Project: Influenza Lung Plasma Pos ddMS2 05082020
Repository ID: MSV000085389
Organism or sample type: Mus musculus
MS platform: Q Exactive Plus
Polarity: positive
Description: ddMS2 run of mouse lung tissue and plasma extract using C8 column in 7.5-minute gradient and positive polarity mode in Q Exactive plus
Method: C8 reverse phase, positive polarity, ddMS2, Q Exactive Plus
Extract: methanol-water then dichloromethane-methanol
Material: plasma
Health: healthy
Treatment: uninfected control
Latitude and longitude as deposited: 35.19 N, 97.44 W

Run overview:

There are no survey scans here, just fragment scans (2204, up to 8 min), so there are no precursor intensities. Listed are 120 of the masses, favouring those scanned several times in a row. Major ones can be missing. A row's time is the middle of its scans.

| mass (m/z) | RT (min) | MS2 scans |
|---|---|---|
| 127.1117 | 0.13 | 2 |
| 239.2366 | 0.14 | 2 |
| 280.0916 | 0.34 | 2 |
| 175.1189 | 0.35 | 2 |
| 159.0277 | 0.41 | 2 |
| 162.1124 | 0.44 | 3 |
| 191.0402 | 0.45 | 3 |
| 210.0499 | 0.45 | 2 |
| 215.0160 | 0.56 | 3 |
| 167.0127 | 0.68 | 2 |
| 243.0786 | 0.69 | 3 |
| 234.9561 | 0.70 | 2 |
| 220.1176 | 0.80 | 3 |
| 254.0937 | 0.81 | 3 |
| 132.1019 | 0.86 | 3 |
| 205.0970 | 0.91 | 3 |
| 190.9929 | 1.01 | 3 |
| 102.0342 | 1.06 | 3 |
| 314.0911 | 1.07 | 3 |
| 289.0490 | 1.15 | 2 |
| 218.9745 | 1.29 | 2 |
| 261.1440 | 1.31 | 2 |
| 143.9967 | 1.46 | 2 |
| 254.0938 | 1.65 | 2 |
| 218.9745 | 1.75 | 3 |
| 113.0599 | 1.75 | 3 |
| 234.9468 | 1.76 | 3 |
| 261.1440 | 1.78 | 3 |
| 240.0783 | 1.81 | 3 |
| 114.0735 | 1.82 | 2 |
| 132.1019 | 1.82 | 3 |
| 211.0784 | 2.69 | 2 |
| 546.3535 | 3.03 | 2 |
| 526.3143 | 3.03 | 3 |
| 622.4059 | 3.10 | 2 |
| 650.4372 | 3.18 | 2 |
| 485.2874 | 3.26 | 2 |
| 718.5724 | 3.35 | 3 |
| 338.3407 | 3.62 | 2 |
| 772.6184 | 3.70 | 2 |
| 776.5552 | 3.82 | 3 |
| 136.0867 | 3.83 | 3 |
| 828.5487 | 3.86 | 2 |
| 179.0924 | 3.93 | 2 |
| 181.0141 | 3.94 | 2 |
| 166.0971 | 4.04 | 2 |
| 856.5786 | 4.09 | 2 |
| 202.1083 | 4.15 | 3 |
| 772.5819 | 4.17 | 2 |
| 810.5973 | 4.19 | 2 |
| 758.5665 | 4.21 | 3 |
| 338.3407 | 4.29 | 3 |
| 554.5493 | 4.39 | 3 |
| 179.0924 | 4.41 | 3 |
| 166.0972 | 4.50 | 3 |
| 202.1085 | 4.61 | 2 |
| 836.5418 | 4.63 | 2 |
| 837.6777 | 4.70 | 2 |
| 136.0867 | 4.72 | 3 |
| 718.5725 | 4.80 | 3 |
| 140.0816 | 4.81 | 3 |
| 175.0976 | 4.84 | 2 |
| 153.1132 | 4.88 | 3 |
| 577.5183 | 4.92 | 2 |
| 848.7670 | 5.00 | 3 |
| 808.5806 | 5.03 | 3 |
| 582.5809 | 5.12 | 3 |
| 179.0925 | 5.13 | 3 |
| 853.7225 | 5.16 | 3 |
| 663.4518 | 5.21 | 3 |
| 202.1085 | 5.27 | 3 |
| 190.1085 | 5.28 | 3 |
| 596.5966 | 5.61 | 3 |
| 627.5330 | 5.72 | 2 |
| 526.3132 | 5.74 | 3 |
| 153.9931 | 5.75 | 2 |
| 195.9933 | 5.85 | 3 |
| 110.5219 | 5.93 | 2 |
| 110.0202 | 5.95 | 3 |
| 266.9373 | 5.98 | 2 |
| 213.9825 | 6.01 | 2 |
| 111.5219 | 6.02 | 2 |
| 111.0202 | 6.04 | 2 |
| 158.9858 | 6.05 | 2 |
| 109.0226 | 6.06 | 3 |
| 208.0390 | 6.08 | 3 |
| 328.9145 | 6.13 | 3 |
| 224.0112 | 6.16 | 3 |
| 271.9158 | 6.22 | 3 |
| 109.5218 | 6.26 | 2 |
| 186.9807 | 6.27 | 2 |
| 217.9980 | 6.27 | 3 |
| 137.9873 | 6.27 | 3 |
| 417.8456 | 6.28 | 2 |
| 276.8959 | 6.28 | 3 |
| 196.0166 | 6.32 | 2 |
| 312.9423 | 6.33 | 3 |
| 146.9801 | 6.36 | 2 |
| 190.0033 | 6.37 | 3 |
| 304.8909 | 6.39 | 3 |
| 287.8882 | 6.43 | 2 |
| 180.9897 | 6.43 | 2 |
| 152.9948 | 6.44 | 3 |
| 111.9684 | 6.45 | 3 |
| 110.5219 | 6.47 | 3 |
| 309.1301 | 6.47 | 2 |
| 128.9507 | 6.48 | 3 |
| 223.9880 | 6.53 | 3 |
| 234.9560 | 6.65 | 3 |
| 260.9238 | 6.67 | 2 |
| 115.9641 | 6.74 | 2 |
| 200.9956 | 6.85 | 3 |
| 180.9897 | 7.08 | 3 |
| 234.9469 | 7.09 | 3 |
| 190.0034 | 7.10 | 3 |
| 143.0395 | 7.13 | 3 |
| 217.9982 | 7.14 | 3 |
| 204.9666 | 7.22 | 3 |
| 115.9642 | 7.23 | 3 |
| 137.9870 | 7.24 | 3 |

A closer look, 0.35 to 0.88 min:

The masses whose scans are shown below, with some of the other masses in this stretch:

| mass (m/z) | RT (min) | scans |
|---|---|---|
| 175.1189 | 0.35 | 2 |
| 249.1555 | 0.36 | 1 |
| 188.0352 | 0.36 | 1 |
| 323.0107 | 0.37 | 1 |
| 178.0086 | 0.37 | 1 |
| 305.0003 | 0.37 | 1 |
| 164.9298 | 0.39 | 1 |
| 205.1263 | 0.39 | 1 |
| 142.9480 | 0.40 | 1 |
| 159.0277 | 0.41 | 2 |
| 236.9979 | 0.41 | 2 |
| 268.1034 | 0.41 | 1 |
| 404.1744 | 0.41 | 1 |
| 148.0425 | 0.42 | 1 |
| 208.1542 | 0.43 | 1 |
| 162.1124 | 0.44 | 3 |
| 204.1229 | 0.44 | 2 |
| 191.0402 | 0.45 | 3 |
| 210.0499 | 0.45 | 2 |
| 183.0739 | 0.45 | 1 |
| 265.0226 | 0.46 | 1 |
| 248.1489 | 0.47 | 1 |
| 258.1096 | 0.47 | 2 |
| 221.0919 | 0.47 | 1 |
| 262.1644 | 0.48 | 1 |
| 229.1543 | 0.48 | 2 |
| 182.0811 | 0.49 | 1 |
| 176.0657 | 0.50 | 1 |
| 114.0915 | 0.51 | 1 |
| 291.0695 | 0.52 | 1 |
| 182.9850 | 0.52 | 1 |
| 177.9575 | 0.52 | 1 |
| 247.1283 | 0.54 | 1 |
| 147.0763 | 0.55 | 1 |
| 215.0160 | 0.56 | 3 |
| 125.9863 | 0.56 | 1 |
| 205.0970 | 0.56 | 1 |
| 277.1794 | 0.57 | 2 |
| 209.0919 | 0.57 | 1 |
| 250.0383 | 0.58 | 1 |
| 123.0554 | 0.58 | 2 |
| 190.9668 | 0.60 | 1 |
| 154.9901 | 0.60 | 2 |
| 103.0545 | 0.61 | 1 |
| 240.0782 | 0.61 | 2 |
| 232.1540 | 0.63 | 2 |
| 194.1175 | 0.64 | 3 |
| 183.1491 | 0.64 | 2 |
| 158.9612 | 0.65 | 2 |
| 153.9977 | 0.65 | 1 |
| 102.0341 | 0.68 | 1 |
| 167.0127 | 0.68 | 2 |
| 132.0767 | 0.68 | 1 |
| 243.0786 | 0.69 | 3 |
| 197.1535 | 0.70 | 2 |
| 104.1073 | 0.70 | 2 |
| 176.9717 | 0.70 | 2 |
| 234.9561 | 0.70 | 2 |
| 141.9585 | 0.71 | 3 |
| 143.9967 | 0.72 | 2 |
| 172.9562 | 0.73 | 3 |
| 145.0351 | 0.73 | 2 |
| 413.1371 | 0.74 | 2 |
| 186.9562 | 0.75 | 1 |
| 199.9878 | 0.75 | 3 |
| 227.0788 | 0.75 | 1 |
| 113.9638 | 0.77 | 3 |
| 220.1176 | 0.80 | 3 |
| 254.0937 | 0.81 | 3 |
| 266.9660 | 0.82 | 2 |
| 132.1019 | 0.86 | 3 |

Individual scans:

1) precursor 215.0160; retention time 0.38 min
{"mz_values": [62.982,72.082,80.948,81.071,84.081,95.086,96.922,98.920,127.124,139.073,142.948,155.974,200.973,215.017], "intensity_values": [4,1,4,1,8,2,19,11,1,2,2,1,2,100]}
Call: Likely inorganic or metal-containing ion.

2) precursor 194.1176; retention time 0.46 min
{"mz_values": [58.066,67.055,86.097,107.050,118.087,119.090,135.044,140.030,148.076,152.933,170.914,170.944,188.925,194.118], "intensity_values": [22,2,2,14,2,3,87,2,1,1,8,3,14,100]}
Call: Likely formula C11H16NO2 ([M]+, ion C11H16NO2+).
Fragment ions:
58.066 = C3H8N+
107.050 = C7H7O+ loss of C4H9NO
135.044 = C8H7O2+ loss of C3H9N
194.118 = precursor
Candidates for C11H16NO2 [M]+, with the chance of each:
(4-carboxyphenyl)methyl-trimethylazanium, C[N+](C)(C)Cc1ccc(C(=O)O)cc1, p=0.57
(3-carboxyphenyl)methyl-trimethylazanium, C[N+](C)(C)Cc1cccc(C(=O)O)c1, p=0.06
none of these, p=0.37

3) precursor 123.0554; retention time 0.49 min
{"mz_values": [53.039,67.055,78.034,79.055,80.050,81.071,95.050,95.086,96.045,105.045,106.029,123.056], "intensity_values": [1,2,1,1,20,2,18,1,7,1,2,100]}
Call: Tentatively Nicotinamide, NC(=O)c1cccnc1 or a related isomer (C6H6N2O, [M+H]+). Class: Pyridines and derivatives.
Fragment ions:
53.039 = C4H5+ loss of C2H2N2O
67.055 = C5H7+ loss of CN2O
80.050 = C5H6N+ loss of HNCO
96.045 = C5H6NO+ loss of HCN
106.029 = C6H4NO+ loss of NH3
123.056 = precursor
Candidates for C6H6N2O [M+H]+, with the chance of each:
Nicotinamide, NC(=O)c1cccnc1, p=0.48
none of these, p=0.52

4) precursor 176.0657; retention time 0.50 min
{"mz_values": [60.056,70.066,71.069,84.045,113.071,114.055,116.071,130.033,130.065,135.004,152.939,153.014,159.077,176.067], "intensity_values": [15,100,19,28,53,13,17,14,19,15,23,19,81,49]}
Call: Fragments with one fitting formula: 113.071 C5H9N2O+.

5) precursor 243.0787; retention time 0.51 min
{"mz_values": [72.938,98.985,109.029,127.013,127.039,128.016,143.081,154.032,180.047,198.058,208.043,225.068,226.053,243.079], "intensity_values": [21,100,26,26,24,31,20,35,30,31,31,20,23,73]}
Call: Probably not a sample metabolite as such: iron adduct ion, FeC9H19N2O2+. This scan alone may not settle the call.

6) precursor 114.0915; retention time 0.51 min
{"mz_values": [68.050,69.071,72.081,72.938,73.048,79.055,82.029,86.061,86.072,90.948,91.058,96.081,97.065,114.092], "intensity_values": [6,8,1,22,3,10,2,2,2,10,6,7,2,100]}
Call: Likely formula C6H11NO ([M+H]+, ion C6H12NO+).

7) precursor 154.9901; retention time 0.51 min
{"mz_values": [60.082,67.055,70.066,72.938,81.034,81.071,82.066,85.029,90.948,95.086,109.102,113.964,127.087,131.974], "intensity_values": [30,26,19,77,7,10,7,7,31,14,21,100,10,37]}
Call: Probably not a sample metabolite as such: iron adduct ion, FeC4H7N2O+.

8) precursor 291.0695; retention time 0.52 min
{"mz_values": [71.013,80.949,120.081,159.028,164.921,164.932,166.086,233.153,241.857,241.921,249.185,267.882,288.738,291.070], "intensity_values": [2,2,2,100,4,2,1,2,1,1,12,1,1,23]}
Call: Likely Inosine, O=c1nc[nH]c2c1ncn2C1OC(CO)C(O)C1O (C10H12N4O5, [M+Na]+). Class: Purine nucleosides.
Fragment ions:
159.028 = C5H4N4NaO+
291.070 = precursor
Candidates for C10H12N4O5 [M+Na]+, with the chance of each:
Inosine, O=c1nc[nH]c2c1ncn2C1OC(CO)C(O)C1O, p=0.77
Allopurinol riboside, OCC1OC(n2ncc3c(O)ncnc32)C(O)C1O, p=0.04
none of these, p=0.19

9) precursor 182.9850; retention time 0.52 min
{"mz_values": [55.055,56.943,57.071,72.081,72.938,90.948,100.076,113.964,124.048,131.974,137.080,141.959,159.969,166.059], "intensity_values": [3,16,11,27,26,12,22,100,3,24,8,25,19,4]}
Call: Likely inorganic or metal-containing ion.

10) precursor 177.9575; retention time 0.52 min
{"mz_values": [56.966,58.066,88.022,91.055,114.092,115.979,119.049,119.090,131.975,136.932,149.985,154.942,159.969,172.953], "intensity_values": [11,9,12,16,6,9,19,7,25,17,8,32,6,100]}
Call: Likely inorganic or metal-containing ion.

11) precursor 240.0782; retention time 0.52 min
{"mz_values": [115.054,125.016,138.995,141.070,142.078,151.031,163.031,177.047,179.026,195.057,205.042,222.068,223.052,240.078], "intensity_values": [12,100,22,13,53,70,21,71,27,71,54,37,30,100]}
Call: Likely Hydroxynorketamine, NC1(c2ccccc2Cl)CCCC(O)C1=O (C12H14ClNO2, [M+H]+). Class: Benzene and substituted derivatives.
Fragment ions:
115.054 = C9H7+
125.016 = C7H6Cl+ chlorobenzyl
138.995 = C7H4ClO+
141.070 = C11H9+
142.078 = C11H10+•
151.031 = C9H8Cl+ loss of C3H7NO2
163.031 = C10H8Cl+ loss of C2H7NO2
177.047 = C11H10Cl+ loss of CH5NO2
179.026 = C10H8ClO+ loss of C2H7NO
195.057 = C11H12ClO+ loss of CH3NO
205.042 = C12H10ClO+ loss of H2O + NH3
222.068 = C12H13ClNO+ loss of H2O
223.052 = C12H12ClO2+ loss of NH3
240.078 = precursor
Candidates for C12H14ClNO2 [M+H]+, with the chance of each:
Hydroxynorketamine, NC1(c2ccccc2Cl)CCCC(O)C1=O, p=0.72
2-amino-2-(2-chlorophenyl)-5-hydroxycyclohexan-1-one, NC1(c2ccccc2Cl)CCC(O)CC1=O, p=0.05
none of these, p=0.23

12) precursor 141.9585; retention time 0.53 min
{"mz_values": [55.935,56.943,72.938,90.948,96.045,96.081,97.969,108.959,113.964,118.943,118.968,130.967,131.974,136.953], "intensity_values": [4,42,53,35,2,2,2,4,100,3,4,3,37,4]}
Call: Likely inorganic or metal-containing ion.

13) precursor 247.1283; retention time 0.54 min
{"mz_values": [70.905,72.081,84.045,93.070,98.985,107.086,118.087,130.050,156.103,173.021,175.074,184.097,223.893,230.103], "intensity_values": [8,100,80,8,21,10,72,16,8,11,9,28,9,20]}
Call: [M+H]+ of C10H18N2O5; best candidate, uncertain: gamma-glutamylvaline, CC(C)C(NC(=O)CCC(N)C(=O)O)C(=O)O. Class: Carboxylic acids and derivatives.
Fragment ions:
72.081 = C4H10N+
84.045 = C4H6NO+
93.070 = C7H9+
107.086 = C8H11+
118.087 = C5H12NO2+
130.050 = C5H8NO3+
156.103 = C8H14NO2+ loss of C2H5NO3
184.097 = C9H14NO3+ loss of CH5NO2
230.103 = C10H16NO5+ loss of NH3
Candidates for C10H18N2O5 [M+H]+, with the chance of each:
gamma-glutamylvaline, CC(C)C(NC(=O)CCC(N)C(=O)O)C(=O)O, p=0.68
2-amino-5-[[(1S)-1-carboxybutyl]amino]-5-oxopentanoic acid, CCCC(NC(=O)CCC(N)C(=O)O)C(=O)O, p=0.04
none of these, p=0.28

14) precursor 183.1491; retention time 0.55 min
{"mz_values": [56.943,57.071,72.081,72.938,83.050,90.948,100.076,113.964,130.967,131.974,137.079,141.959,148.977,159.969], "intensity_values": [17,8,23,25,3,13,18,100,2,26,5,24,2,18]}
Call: Likely inorganic or metal-containing ion.

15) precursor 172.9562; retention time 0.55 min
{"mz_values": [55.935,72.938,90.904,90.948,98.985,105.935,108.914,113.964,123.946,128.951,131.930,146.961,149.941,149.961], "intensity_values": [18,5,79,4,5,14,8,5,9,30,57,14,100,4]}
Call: Likely inorganic or metal-containing ion.

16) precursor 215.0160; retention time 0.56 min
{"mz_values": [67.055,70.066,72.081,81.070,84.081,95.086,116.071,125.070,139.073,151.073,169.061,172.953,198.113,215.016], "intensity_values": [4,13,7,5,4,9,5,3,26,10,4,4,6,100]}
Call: No confident match or formula.

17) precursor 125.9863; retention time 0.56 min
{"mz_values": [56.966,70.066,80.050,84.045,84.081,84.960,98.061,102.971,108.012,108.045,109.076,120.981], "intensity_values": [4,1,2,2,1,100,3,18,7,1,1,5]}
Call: Probably not a sample metabolite as such: calcium adduct ion, CaC3H4NO2+.

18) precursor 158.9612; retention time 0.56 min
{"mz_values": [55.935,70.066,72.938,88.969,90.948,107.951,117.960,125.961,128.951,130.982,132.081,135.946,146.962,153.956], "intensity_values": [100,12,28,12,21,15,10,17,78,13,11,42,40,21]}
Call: Likely inorganic or metal-containing ion.

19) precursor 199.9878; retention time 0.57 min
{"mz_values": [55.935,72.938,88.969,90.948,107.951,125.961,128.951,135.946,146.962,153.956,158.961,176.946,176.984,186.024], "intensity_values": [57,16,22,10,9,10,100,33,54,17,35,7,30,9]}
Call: Likely inorganic or metal-containing ion.

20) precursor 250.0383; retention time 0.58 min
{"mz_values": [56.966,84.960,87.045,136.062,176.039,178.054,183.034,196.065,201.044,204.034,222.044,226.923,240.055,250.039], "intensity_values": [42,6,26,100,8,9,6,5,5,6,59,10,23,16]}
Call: Losses from the precursor: CO to 222.044. Fragments with one fitting formula: 87.045 C4H7O2+.

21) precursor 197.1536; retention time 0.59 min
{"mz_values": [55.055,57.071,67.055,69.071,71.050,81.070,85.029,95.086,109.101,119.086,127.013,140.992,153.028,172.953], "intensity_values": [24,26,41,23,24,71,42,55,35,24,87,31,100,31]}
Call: The ion is C12H21O2+.
Fragment ions:
55.055 = C4H7+
57.071 = C4H9+
67.055 = C5H7+
69.071 = C5H9+
71.050 = C4H7O+
81.070 = C6H9+
85.029 = C4H5O2+
95.086 = C7H11+
109.101 = C8H13+ loss of C4H8O2
119.086 = C9H11+

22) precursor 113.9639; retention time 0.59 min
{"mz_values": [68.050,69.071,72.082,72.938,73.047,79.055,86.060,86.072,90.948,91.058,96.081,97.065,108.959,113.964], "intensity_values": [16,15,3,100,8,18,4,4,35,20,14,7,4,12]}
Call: Probably not a sample metabolite as such: iron adduct ion, FeC2H4NO+.

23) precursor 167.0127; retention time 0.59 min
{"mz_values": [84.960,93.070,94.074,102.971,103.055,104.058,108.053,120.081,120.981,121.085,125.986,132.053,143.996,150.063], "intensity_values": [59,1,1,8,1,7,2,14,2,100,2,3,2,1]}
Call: Likely inorganic or metal-containing ion. This scan alone may not settle the call.

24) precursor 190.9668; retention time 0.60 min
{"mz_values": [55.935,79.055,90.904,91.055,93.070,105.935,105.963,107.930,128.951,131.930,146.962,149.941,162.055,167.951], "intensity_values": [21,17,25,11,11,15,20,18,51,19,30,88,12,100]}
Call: Likely inorganic or metal-containing ion.

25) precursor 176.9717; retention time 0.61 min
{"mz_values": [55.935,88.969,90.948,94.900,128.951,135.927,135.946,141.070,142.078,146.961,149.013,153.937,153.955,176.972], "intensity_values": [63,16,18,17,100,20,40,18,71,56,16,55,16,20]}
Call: Likely inorganic or metal-containing ion.

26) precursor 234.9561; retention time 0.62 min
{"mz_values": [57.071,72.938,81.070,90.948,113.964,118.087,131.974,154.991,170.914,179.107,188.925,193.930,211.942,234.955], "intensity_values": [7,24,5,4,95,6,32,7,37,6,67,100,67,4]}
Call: Likely inorganic or metal-containing ion.

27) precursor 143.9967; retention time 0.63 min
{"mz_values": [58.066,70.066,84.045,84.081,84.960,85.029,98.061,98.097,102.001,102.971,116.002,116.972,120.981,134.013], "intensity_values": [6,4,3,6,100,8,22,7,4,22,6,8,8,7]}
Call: Likely inorganic or metal-containing ion.

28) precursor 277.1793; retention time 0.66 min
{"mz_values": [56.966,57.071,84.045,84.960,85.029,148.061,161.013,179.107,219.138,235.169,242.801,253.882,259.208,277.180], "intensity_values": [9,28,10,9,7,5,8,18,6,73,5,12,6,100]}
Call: The ion is C17H25O3+. This scan alone may not settle the call.
Fragment ions:
57.071 = C4H9+
85.029 = C4H5O2+
179.107 = C11H15O2+ loss of C6H10O
219.138 = C14H19O2+ loss of C3H6O
235.169 = C15H23O2+ loss of C2H2O
277.180 = precursor

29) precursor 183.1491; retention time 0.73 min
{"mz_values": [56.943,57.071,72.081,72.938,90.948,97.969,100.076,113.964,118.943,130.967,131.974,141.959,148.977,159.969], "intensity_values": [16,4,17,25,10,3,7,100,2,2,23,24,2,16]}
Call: Likely inorganic or metal-containing ion.

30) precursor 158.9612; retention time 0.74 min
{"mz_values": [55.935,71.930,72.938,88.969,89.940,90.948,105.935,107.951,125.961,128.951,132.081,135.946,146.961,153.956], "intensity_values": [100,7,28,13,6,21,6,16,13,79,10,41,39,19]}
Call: Likely inorganic or metal-containing ion.

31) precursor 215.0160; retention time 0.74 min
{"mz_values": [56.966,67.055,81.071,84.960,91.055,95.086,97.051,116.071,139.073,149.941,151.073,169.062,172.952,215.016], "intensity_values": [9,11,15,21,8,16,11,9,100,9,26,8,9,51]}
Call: Best ion formula, uncertain: C6H8NaO7+. This ion alone may not settle the call. Some main peaks are unassigned, so the spectrum may be mixed.

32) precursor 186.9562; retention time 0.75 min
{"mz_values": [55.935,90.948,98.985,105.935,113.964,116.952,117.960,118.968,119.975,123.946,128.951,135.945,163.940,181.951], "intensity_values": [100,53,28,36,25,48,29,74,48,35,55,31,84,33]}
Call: Likely inorganic or metal-containing ion.

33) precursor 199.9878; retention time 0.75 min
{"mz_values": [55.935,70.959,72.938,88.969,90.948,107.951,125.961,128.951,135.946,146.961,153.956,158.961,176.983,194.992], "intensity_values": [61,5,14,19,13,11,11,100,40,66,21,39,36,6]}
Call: Likely inorganic or metal-containing ion.

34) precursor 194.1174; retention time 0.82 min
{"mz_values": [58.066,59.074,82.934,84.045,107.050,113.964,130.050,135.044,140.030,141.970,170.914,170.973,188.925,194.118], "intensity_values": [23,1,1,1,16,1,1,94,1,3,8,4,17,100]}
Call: Likely formula C11H16NO2 ([M]+, ion C11H16NO2+).
Fragment ions:
58.066 = C3H8N+
107.050 = C7H7O+ loss of C4H9NO
135.044 = C8H7O2+ loss of C3H9N
194.118 = precursor
Candidates for C11H16NO2 [M]+, with the chance of each:
(4-carboxyphenyl)methyl-trimethylazanium, C[N+](C)(C)Cc1ccc(C(=O)O)cc1, p=0.57
(3-carboxyphenyl)methyl-trimethylazanium, C[N+](C)(C)Cc1cccc(C(=O)O)c1, p=0.06
none of these, p=0.37

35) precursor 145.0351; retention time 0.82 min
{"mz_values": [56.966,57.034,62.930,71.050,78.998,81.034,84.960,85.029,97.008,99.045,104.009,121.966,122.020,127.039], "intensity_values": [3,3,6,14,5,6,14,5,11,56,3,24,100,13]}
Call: Unknown.

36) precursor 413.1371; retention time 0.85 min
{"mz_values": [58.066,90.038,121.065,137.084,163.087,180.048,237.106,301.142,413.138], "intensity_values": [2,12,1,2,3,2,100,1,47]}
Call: Likely formula C18H24N2O7S ([M+H]+, ion C18H25N2O7S+). Class: Organooxygen compounds.
Fragment ions:
90.038 = C3H8NS+
237.106 = C12H17N2OS+
413.138 = precursor
Candidates for C18H24N2O7S [M+H]+, with the chance of each:
Cc1cc(OC2OC(C(=O)O)C(O)C(O)C2O)cc(C)c1NC1=NCCCS1, p=0.28
Cc1ccc(OC2OC(C(=O)O)C(O)C(O)C2O)c(C)c1NC1=NCCCS1, p=0.26
none of these, p=0.46

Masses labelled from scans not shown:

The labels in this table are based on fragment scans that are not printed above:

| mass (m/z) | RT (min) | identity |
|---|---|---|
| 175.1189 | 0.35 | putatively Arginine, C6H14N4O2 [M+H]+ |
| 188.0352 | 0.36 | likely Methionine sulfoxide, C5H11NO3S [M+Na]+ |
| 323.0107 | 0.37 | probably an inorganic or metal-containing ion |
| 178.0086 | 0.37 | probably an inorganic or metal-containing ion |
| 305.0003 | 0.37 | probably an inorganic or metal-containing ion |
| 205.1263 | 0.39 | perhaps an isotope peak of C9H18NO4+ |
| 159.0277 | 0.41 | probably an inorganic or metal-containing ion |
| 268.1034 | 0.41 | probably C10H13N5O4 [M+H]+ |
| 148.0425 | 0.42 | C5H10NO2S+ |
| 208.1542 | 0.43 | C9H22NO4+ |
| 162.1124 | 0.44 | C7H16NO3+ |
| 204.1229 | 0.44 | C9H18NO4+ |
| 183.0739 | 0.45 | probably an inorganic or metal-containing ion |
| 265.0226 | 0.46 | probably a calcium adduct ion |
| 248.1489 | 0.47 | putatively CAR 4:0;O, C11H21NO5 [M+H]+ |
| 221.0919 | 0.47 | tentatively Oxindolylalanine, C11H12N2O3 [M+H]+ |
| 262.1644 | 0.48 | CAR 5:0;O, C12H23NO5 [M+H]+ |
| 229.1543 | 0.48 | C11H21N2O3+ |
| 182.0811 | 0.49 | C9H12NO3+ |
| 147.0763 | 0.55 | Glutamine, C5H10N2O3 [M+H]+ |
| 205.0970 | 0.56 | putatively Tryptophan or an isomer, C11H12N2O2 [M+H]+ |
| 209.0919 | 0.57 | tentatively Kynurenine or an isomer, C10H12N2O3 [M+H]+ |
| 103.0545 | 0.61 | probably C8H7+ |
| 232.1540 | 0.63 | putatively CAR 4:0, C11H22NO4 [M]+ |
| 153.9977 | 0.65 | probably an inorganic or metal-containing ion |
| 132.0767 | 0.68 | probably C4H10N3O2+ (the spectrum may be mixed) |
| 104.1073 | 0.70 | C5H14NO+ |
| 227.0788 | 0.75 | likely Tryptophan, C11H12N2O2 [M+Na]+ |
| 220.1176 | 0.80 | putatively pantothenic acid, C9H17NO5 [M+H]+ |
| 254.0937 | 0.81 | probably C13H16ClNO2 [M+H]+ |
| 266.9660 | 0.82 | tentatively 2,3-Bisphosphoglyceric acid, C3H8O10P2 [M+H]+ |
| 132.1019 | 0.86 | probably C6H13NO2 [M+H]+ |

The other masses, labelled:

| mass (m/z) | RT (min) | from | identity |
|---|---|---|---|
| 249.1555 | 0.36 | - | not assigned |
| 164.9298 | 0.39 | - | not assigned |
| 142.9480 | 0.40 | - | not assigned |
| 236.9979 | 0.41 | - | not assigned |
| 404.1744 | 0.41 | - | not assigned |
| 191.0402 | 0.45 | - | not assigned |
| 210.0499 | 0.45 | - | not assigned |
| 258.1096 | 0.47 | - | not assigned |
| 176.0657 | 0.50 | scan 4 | not assigned |
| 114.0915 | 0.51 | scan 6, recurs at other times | probably C6H11NO [M+H]+ (perhaps background, or a peak's tail) |
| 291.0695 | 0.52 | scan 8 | likely Inosine, C10H12N4O5 [M+Na]+ |
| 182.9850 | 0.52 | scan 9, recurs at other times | probably an inorganic or metal-containing ion (perhaps background, or a peak's tail) |
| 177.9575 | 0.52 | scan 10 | probably an inorganic or metal-containing ion |
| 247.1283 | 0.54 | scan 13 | tentatively gamma-glutamylvaline, C10H18N2O5 [M+H]+ |
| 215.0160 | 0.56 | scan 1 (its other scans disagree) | probably an inorganic or metal-containing ion |
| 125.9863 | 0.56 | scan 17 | probably a calcium adduct ion |
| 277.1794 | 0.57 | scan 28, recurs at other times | probably C17H25O3+ (perhaps background, or a peak's tail) |
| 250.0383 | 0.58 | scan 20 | not assigned |
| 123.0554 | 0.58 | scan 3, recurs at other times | tentatively Nicotinamide or an isomer, C6H6N2O [M+H]+ (perhaps background, or a peak's tail) |
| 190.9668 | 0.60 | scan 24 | probably an inorganic or metal-containing ion |
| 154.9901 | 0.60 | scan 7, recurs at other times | probably an iron adduct ion (perhaps background, or a peak's tail) |
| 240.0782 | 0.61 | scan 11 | likely Hydroxynorketamine, C12H14ClNO2 [M+H]+ |
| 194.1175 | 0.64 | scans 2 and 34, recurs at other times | probably C11H16NO2 [M]+ (perhaps background, or a peak's tail) |
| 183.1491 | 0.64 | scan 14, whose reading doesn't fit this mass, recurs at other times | not assigned (perhaps background, or a peak's tail) |
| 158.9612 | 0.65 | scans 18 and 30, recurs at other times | probably an inorganic or metal-containing ion (perhaps background, or a peak's tail) |
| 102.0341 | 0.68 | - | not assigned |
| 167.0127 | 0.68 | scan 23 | probably an inorganic or metal-containing ion |
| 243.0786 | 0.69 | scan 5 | probably an iron adduct ion |
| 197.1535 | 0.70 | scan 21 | C12H21O2+ |
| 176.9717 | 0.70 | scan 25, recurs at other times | probably an inorganic or metal-containing ion (perhaps background, or a peak's tail) |
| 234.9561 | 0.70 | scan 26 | probably an inorganic or metal-containing ion |
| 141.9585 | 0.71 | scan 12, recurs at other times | probably an inorganic or metal-containing ion (perhaps background, or a peak's tail) |
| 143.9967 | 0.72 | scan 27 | probably an inorganic or metal-containing ion |
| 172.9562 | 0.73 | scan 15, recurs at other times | probably an inorganic or metal-containing ion (perhaps background, or a peak's tail) |
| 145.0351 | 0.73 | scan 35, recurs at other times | not assigned (perhaps background, or a peak's tail) |
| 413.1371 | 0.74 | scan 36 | probably C18H24N2O7S [M+H]+ |
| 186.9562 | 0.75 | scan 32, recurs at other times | probably an inorganic or metal-containing ion (perhaps background, or a peak's tail) |
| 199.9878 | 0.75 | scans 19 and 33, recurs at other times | probably an inorganic or metal-containing ion (perhaps background, or a peak's tail) |
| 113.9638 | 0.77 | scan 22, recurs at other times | probably an iron adduct ion (perhaps background, or a peak's tail) |